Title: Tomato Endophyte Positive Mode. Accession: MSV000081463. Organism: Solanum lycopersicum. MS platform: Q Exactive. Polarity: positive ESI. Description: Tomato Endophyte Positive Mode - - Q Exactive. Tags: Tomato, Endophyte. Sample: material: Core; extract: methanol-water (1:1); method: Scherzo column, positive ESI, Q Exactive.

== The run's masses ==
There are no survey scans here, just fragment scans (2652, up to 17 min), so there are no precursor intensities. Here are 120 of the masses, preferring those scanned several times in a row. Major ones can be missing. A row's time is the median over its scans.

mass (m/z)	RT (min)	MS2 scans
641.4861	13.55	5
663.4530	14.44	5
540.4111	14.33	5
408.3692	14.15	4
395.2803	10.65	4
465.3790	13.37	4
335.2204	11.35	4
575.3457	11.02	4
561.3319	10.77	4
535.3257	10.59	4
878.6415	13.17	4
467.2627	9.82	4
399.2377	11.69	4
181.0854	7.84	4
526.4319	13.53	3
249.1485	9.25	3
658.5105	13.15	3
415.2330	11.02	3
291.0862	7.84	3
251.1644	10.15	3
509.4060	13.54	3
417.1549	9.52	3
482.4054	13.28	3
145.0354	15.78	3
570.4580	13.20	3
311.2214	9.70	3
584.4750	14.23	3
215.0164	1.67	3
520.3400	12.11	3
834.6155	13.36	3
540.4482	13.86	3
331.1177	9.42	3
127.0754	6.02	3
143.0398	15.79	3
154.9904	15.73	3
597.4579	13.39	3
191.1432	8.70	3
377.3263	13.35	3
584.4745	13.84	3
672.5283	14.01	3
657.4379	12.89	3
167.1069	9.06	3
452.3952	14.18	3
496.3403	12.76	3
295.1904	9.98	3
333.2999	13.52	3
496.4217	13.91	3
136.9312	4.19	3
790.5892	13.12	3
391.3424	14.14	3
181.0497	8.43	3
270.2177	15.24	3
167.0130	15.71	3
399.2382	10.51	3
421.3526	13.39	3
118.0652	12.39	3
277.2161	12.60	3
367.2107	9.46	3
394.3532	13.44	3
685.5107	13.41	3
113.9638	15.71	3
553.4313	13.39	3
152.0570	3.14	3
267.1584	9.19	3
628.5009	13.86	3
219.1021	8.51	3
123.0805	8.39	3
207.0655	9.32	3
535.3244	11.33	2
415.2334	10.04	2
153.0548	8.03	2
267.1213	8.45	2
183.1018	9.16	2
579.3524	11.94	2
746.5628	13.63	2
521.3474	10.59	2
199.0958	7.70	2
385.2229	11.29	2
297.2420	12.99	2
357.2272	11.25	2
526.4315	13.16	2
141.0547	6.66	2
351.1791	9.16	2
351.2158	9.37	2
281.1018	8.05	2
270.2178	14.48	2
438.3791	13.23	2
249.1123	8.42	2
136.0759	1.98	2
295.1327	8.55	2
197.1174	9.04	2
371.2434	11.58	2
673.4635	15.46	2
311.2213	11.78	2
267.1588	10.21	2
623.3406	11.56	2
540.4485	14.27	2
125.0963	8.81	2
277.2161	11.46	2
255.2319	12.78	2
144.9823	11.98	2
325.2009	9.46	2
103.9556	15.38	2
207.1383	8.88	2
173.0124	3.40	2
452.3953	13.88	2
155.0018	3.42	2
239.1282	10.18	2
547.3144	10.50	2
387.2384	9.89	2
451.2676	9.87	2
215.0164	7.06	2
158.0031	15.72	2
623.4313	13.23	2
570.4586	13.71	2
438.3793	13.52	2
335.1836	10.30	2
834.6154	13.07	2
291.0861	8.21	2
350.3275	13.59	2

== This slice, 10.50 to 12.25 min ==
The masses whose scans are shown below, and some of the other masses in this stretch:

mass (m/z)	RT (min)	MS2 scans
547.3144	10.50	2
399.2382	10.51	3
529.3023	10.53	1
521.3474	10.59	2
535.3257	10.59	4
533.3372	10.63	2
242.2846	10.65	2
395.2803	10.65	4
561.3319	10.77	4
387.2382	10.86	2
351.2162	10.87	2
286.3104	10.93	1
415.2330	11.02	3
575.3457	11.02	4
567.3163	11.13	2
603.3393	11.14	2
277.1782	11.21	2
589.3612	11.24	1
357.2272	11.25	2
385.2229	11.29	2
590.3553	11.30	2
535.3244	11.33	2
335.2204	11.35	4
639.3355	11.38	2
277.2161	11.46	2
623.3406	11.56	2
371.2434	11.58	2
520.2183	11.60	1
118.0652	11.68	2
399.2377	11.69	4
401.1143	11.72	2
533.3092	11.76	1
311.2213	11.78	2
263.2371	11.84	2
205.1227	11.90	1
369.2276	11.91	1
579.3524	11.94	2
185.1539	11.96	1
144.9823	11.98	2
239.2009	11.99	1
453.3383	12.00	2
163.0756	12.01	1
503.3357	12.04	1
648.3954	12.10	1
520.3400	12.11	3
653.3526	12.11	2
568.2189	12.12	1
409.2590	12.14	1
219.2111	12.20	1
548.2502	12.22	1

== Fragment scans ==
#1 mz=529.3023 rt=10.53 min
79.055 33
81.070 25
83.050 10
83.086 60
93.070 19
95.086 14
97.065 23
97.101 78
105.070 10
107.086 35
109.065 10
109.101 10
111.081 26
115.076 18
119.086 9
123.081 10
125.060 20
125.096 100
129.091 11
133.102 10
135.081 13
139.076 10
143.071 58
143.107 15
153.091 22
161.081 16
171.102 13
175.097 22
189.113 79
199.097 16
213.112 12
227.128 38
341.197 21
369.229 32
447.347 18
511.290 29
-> Best ion formula, uncertain: C27H45O10+. This ion alone may not settle the call. Confidence 0.70.
Peaks: 511.290 C27H43O9+ (loss of H2O); 369.229 C20H33O6+; 341.197 C18H29O6+; 227.128 C12H19O4+; 213.112 C11H17O4+; 199.097 C10H15O4+; 189.113 C9H17O4+; 175.097 C8H15O4+; 171.102 C9H15O3+; 161.081 C7H13O4+; 153.091 C9H13O2+; 143.107 C8H15O2+; 143.071 C7H11O3+; 139.076 C8H11O2+; 135.081 C9H11O+; 133.102 C10H13+; 129.091 C7H13O2+; 125.096 C8H13O+; 125.060 C7H9O2+; 123.081 C8H11O+; 119.086 C9H11+; 115.076 C6H11O2+; 111.081 C7H11O+; 109.101 C8H13+; 109.065 C7H9O+; 107.086 C8H11+; 105.070 C8H9+; 97.101 C7H13+; 97.065 C6H9O+; 95.086 C7H11+; 93.070 C7H9+; 83.086 C6H11+; 83.050 C5H7O+; 81.070 C6H9+; 79.055 C6H7+

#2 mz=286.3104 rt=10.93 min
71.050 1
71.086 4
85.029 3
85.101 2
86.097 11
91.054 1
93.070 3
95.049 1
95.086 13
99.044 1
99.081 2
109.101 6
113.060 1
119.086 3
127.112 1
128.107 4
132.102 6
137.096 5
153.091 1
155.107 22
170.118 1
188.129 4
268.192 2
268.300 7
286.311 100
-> Best ion formula, uncertain: C18H40NO+.

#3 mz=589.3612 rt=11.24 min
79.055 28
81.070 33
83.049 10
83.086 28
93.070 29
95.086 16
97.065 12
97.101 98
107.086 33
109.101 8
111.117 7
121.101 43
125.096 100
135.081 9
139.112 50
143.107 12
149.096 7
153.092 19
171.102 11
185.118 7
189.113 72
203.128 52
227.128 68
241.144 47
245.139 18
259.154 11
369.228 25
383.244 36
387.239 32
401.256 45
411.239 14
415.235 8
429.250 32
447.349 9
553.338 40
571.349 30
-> Best ion formula, uncertain: C30H53O11+.
Peaks: 571.349 C30H51O10+ (loss of H2O); 553.338 C30H49O9+ (loss of 2 H2O); 447.349 C28H47O4+; 429.250 C22H37O8+; 415.235 C21H35O8+; 411.239 C22H35O7+; 401.256 C21H37O7+; 387.239 C20H35O7+; 383.244 C21H35O6+; 369.228 C20H33O6+; 259.154 C13H23O5+; 245.139 C12H21O5+; 241.144 C13H21O4+; 227.128 C12H19O4+; 203.128 C10H19O4+; 189.113 C9H17O4+; 185.118 C10H17O3+; 171.102 C9H15O3+; 153.092 C9H13O2+; 149.096 C10H13O+; 143.107 C8H15O2+; 139.112 C9H15O+; 135.081 C9H11O+; 125.096 C8H13O+; 121.101 C9H13+; 111.117 C8H15+; 109.101 C8H13+; 107.086 C8H11+; 97.101 C7H13+; 97.065 C6H9O+; 95.086 C7H11+; 93.070 C7H9+; 83.086 C6H11+; 83.049 C5H7O+; 81.070 C6H9+; 79.055 C6H7+

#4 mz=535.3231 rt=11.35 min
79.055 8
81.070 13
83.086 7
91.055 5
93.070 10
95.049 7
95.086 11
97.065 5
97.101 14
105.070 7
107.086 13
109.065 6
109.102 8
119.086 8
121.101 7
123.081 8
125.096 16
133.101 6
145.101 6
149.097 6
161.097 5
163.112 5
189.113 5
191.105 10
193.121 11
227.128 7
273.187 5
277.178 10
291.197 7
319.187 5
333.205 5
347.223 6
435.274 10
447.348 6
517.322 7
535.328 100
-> Small ions: 163.112 C11H15O+, 149.097 C10H13O+, 145.101 C11H13+, 133.101 C10H13+, 125.096 C8H13O+, 123.081 C8H11O+, 121.101 C9H13+, 119.086 C9H11+, 109.102 C8H13+, 109.065 C7H9O+, 107.086 C8H11+, 105.070 C8H9+, 97.101 C7H13+, 97.065 C6H9O+, 95.086 C7H11+, 95.049 C6H7O+, 93.070 C7H9+, 91.055 C7H7+, 83.086 C6H11+, 81.070 C6H9+, 79.055 C6H7+.

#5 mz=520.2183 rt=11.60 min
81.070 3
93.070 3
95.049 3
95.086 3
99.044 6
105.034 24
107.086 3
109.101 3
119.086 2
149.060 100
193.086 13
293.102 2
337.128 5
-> Ion C26H34NO10+, likely [M+NH4]+ of C26H30O10; structure open. Confidence 0.91. Likely class: Benzene and substituted derivatives. A better scan would help confirm this.
Peaks: 337.128 C17H21O7+; 193.086 C11H13O3+; 149.060 C9H9O2+; 105.034 C7H5O+; 99.044 C5H7O2+
Structure candidates for C26H30O10 [M+NH4]+, most likely first: O=C(CCC(=O)OCCOCCOC(=O)c1ccccc1)OCCOCCOC(=O)c1ccccc1 (in silico) 0.21; other 0.79

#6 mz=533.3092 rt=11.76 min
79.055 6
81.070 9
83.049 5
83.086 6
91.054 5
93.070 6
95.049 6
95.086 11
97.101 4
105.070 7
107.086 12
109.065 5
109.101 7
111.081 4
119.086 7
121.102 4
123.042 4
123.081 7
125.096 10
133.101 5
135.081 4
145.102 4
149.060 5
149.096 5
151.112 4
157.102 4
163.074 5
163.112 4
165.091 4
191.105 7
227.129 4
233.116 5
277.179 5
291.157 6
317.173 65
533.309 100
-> Small ions: 163.112 C11H15O+, 157.102 C12H13+, 151.112 C10H15O+, 149.096 C10H13O+, 145.102 C11H13+, 135.081 C9H11O+, 133.101 C10H13+, 125.096 C8H13O+, 123.081 C8H11O+, 121.102 C9H13+, 119.086 C9H11+, 111.081 C7H11O+, 109.101 C8H13+, 107.086 C8H11+, 105.070 C8H9+, 97.101 C7H13+, 95.086 C7H11+, 95.049 C6H7O+, 93.070 C7H9+, 91.054 C7H7+, 83.086 C6H11+, 83.049 C5H7O+, 81.070 C6H9+, 79.055 C6H7+. Ranked ion formulas (unconfirmed): C28H46NaO8+, score 0.12.

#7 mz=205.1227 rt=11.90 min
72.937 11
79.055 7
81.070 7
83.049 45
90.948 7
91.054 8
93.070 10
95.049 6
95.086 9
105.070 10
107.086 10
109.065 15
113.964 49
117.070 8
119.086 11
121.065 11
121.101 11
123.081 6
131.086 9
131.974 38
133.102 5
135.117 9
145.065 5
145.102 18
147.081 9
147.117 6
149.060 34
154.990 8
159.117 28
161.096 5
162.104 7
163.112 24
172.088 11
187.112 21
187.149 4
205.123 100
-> The ion is C13H17O2+. Confidence 0.99.
Peaks: 205.123 precursor; 187.112 C13H15O+ (loss of H2O); 172.088 C12H12O+•; 163.112 C11H15O+ (loss of C2H2O); 162.104 C11H14O+•; 161.096 C11H13O+ (loss of C2H4O); 159.117 C12H15+ (loss of CH2O2); 149.060 C9H9O2+ (loss of C4H8); 147.117 C11H15+ (loss of C2H2O2); 147.081 C10H11O+ (loss of C3H6O); 145.102 C11H13+ (loss of C2H4O2); 145.065 C10H9O+ (loss of C3H8O); 135.117 C10H15+ (loss of C3H2O2); 133.102 C10H13+ (loss of C3H4O2); 131.086 C10H11+ (loss of C3H6O2); 123.081 C8H11O+ (loss of C5H6O); 121.101 C9H13+ (loss of C4H4O2); 121.065 C8H9O+ (loss of C5H8O); 119.086 C9H11+ (loss of C4H6O2); 117.070 C9H9+ (loss of C4H8O2); 109.065 C7H9O+ (loss of C6H8O); 107.086 C8H11+ (loss of C5H6O2); 105.070 C8H9+; 95.086 C7H11+; 95.049 C6H7O+; 93.070 C7H9+; 91.054 C7H7+; 83.049 C5H7O+; 81.070 C6H9+; 79.055 C6H7+

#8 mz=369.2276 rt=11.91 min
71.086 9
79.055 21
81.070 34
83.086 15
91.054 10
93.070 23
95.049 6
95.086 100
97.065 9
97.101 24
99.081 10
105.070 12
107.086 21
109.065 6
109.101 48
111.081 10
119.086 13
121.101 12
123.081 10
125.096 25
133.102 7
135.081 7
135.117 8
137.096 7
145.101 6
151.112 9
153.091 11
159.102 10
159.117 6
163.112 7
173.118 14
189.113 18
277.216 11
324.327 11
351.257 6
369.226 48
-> Best ion formula, uncertain: C20H33O6+. This ion alone may not settle the call. Confidence 0.78.
Peaks: 369.226 precursor; 277.216 C18H29O2+ (loss of C2H4O4); 189.113 C9H17O4+; 173.118 C9H17O3+; 163.112 C11H15O+; 159.117 C12H15+; 159.102 C8H15O3+; 153.091 C9H13O2+; 151.112 C10H15O+; 145.101 C11H13+; 137.096 C9H13O+; 135.117 C10H15+; 135.081 C9H11O+; 133.102 C10H13+; 125.096 C8H13O+; 123.081 C8H11O+; 121.101 C9H13+; 119.086 C9H11+; 111.081 C7H11O+; 109.101 C8H13+; 109.065 C7H9O+; 107.086 C8H11+; 105.070 C8H9+; 99.081 C6H11O+; 97.101 C7H13+; 97.065 C6H9O+; 95.086 C7H11+; 95.049 C6H7O+; 93.070 C7H9+; 91.054 C7H7+; 83.086 C6H11+; 81.070 C6H9+; 79.055 C6H7+; 71.086 C5H11+

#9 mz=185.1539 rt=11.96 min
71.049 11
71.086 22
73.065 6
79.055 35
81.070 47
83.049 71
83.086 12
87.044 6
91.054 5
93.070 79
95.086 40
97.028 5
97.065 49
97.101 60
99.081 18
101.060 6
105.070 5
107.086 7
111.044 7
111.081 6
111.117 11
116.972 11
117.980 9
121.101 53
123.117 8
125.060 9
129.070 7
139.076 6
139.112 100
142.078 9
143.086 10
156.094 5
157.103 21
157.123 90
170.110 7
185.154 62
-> Ion C11H21O2+, likely [M+H]+ of C11H20O2; structure open. Confidence 0.87.
Peaks: 185.154 precursor; 157.123 C9H17O2+ (loss of C2H4); 139.112 C9H15O+ (loss of C2H6O); 123.117 C9H15+ (loss of C2H6O2); 121.101 C9H13+; 111.117 C8H15+ (loss of C3H6O2); 111.081 C7H11O+ (loss of C4H10O); 107.086 C8H11+; 105.070 C8H9+; 101.060 C5H9O2+ (loss of C6H12); 99.081 C6H11O+ (loss of C5H10O); 97.101 C7H13+ (loss of C4H8O2); 97.065 C6H9O+ (loss of C5H12O); 95.086 C7H11+ (loss of C4H10O2); 93.070 C7H9+; 91.054 C7H7+; 87.044 C4H7O2+ (loss of C7H14); 83.086 C6H11+; 83.049 C5H7O+; 81.070 C6H9+; 79.055 C6H7+; 73.065 C4H9O+; 71.086 C5H11+; 71.049 C4H7O+

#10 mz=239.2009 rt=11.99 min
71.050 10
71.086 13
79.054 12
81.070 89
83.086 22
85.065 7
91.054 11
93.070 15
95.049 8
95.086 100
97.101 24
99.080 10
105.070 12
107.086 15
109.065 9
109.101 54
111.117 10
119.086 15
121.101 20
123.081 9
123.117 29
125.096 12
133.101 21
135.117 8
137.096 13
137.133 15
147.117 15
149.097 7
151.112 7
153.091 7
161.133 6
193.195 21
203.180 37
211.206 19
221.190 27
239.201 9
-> The ion is C15H27O2+. Confidence 1.00.
Peaks: 239.201 precursor; 221.190 C15H25O+ (loss of H2O); 211.206 C14H27O+ (loss of CO); 203.180 C15H23+ (loss of 2 H2O); 193.195 C14H25+ (loss of CH2O2); 161.133 C12H17+; 153.091 C9H13O2+ (loss of C6H14); 151.112 C10H15O+ (loss of C5H12O); 137.133 C10H17+; 137.096 C9H13O+; 135.117 C10H15+; 125.096 C8H13O+; 123.117 C9H15+; 123.081 C8H11O+; 121.101 C9H13+; 119.086 C9H11+; 111.117 C8H15+; 109.101 C8H13+; 109.065 C7H9O+; 107.086 C8H11+; 105.070 C8H9+; 99.080 C6H11O+; 97.101 C7H13+; 95.086 C7H11+; 95.049 C6H7O+; 93.070 C7H9+; 91.054 C7H7+; 85.065 C5H9O+; 83.086 C6H11+; 81.070 C6H9+; 79.054 C6H7+; 71.086 C5H11+; 71.050 C4H7O+

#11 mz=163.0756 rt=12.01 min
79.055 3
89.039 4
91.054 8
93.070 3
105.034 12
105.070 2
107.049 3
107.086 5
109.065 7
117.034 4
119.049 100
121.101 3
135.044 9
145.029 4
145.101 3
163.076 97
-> The ion is C10H11O2+. Confidence 1.00.
Peaks: 163.076 precursor; 135.044 C8H7O2+ (loss of C2H4); 119.049 C8H7O+ (loss of C2H4O); 109.065 C7H9O+ (loss of C3H2O); 107.086 C8H11+ (loss of C2O2); 105.034 C7H5O+ (loss of C3H6O); 91.054 C7H7+ (loss of C3H4O2); 89.039 C7H5+ (loss of C3H6O2)

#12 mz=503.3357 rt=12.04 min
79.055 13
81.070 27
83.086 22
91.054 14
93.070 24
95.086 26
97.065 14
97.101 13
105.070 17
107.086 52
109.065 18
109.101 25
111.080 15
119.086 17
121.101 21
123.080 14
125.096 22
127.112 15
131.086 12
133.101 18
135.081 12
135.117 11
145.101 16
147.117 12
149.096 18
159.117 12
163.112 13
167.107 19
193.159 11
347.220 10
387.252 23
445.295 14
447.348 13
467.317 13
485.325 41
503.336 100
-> The ion is C30H47O6+. Confidence 1.00.
Peaks: 503.336 precursor; 485.325 C30H45O5+ (loss of H2O); 467.317 C30H43O4+ (loss of 2 H2O); 447.348 C28H47O4+ (loss of C2O2); 445.295 C27H41O5+ (loss of C3H6O); 387.252 C24H35O4+; 193.159 C13H21O+; 167.107 C10H15O2+; 163.112 C11H15O+; 159.117 C12H15+; 149.096 C10H13O+; 147.117 C11H15+; 145.101 C11H13+; 135.117 C10H15+; 135.081 C9H11O+; 133.101 C10H13+; 131.086 C10H11+; 127.112 C8H15O+; 125.096 C8H13O+; 123.080 C8H11O+; 121.101 C9H13+; 119.086 C9H11+; 111.080 C7H11O+; 109.101 C8H13+; 109.065 C7H9O+; 107.086 C8H11+; 105.070 C8H9+; 97.101 C7H13+; 97.065 C6H9O+; 95.086 C7H11+; 93.070 C7H9+; 91.054 C7H7+; 83.086 C6H11+; 81.070 C6H9+; 79.055 C6H7+

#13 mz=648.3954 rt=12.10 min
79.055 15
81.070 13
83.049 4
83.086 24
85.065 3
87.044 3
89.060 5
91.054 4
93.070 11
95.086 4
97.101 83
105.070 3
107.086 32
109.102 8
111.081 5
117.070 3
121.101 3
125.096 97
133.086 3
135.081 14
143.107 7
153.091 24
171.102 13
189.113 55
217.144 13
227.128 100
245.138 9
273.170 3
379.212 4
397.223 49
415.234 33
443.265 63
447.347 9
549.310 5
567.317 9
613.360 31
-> Ion C32H58NO12+, likely [M+NH4]+ of C32H54O12; structure open. Confidence 0.92.
Peaks: 613.360 C32H53O11+ (loss of H2O + NH3); 567.317 C30H47O10+; 447.347 C28H47O4+; 443.265 C23H39O8+; 415.234 C21H35O8+; 397.223 C21H33O7+; 245.138 C12H21O5+; 227.128 C12H19O4+; 217.144 C11H21O4+; 189.113 C9H17O4+; 171.102 C9H15O3+; 153.091 C9H13O2+; 143.107 C8H15O2+; 135.081 C9H11O+; 125.096 C8H13O+; 111.081 C7H11O+; 109.102 C8H13+; 107.086 C8H11+; 97.101 C7H13+; 93.070 C7H9+; 89.060 C4H9O2+; 83.086 C6H11+; 81.070 C6H9+; 79.055 C6H7+

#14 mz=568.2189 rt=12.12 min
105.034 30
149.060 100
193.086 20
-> Ion C30H34NO10+, likely [M+NH4]+ of C30H30O10; structure open. Confidence 0.99.
Peaks: 193.086 C11H13O3+; 149.060 C9H9O2+; 105.034 C7H5O+
Structure candidates for C30H30O10 [M+NH4]+, most likely first: O=C(OCCOCCOC(=O)c1ccccc1C(=O)OCCOCCOC(=O)c1ccccc1)c1ccccc1 (in silico) 0.19; other 0.81

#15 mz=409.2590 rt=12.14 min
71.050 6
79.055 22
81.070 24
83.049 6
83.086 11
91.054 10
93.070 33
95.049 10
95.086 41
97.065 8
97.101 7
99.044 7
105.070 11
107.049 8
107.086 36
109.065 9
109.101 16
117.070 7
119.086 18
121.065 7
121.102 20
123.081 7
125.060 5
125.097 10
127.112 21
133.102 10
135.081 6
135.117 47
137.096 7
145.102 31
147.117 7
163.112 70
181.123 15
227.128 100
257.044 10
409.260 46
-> Level 4: C23H36O6 | [M+H]+.
Peaks: 409.260 precursor; 227.128 C12H19O4+; 181.123 C11H17O2+; 163.112 C11H15O+; 147.117 C11H15+; 145.102 C11H13+; 137.096 C9H13O+; 135.117 C10H15+; 135.081 C9H11O+; 133.102 C10H13+; 127.112 C8H15O+; 125.097 C8H13O+; 125.060 C7H9O2+; 123.081 C8H11O+; 121.102 C9H13+; 121.065 C8H9O+; 119.086 C9H11+; 117.070 C9H9+; 109.101 C8H13+; 109.065 C7H9O+; 107.086 C8H11+; 107.049 C7H7O+; 105.070 C8H9+; 99.044 C5H7O2+; 97.101 C7H13+; 97.065 C6H9O+; 95.086 C7H11+; 95.049 C6H7O+; 93.070 C7H9+; 91.054 C7H7+; 83.086 C6H11+; 83.049 C5H7O+; 81.070 C6H9+; 79.055 C6H7+; 71.050 C4H7O+

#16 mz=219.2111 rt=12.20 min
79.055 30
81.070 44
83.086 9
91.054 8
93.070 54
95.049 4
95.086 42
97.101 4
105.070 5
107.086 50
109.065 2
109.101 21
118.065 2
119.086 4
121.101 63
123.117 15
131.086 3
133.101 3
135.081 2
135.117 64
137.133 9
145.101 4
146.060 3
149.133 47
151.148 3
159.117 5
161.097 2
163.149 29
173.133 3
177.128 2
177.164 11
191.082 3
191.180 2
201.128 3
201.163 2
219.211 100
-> The ion is C16H27+. Confidence 1.00.
Peaks: 219.211 precursor; 177.164 C13H21+ (loss of C3H6); 163.149 C12H19+ (loss of C4H8); 151.148 C11H19+ (loss of C5H8); 149.133 C11H17+ (loss of C5H10); 137.133 C10H17+ (loss of C6H10); 135.117 C10H15+ (loss of C6H12); 133.101 C10H13+ (loss of C6H14); 123.117 C9H15+ (loss of C7H12); 121.101 C9H13+ (loss of C7H14); 119.086 C9H11+; 109.101 C8H13+; 107.086 C8H11+; 105.070 C8H9+; 97.101 C7H13+; 95.086 C7H11+; 93.070 C7H9+; 91.054 C7H7+; 83.086 C6H11+; 81.070 C6H9+; 79.055 C6H7+

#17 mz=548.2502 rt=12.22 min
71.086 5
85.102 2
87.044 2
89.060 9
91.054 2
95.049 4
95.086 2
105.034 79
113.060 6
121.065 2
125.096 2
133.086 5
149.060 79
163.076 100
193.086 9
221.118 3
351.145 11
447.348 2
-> Ion C28H38NO10+, likely [M+NH4]+ of C28H34O10; structure open. Confidence 0.95. Likely class: Benzene and substituted derivatives.
Peaks: 351.145 C18H23O7+; 193.086 C11H13O3+; 163.076 C10H11O2+; 149.060 C9H9O2+; 133.086 C6H13O3+; 113.060 C6H9O2+; 105.034 C7H5O+; 95.049 C6H7O+; 89.060 C4H9O2+; 71.086 C5H11+

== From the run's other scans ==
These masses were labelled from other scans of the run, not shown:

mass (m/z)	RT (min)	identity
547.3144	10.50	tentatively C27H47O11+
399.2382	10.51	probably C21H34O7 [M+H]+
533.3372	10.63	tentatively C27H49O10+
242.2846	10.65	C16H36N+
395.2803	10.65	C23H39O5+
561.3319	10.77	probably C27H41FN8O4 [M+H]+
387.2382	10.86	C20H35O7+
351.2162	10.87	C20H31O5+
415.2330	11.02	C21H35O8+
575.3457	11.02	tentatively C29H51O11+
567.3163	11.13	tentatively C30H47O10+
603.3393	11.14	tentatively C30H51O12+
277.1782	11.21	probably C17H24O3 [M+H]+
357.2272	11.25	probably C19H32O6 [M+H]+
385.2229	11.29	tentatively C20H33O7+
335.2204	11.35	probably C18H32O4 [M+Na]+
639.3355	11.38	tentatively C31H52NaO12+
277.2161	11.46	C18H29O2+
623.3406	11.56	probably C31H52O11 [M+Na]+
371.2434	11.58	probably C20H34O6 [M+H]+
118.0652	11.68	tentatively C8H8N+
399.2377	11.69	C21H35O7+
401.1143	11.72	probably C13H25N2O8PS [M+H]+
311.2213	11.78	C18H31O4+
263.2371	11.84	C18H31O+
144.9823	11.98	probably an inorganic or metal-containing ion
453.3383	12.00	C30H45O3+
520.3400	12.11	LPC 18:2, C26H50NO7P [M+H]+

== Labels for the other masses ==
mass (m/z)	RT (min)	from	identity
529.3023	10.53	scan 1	tentatively C27H45O10+
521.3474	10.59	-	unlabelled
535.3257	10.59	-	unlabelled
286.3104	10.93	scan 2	tentatively C18H40NO+
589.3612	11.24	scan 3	tentatively C30H53O11+
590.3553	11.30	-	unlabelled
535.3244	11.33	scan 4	unlabelled
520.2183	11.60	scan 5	probably C26H30O10 [M+NH4]+
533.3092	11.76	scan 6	unlabelled
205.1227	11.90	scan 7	C13H17O2+
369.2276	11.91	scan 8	tentatively C20H33O6+
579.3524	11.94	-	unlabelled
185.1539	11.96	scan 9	probably C11H20O2 [M+H]+
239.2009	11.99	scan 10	C15H27O2+
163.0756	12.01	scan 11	C10H11O2+
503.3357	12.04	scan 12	C30H47O6+
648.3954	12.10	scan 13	probably C32H54O12 [M+NH4]+
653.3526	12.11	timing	probably [M+Na]+ of the molecule that gives 648.3954 (C32H54O12)
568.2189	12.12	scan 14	probably C30H30O10 [M+NH4]+
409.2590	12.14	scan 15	probably C23H36O6 [M+H]+
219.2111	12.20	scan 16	C16H27+
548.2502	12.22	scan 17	probably C28H34O10 [M+NH4]+

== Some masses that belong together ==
- At 12.10 min, 2 masses probably come from one molecule, C32H54O12: 648.3954 [M+NH4]+ and 653.3526 [M+Na]+.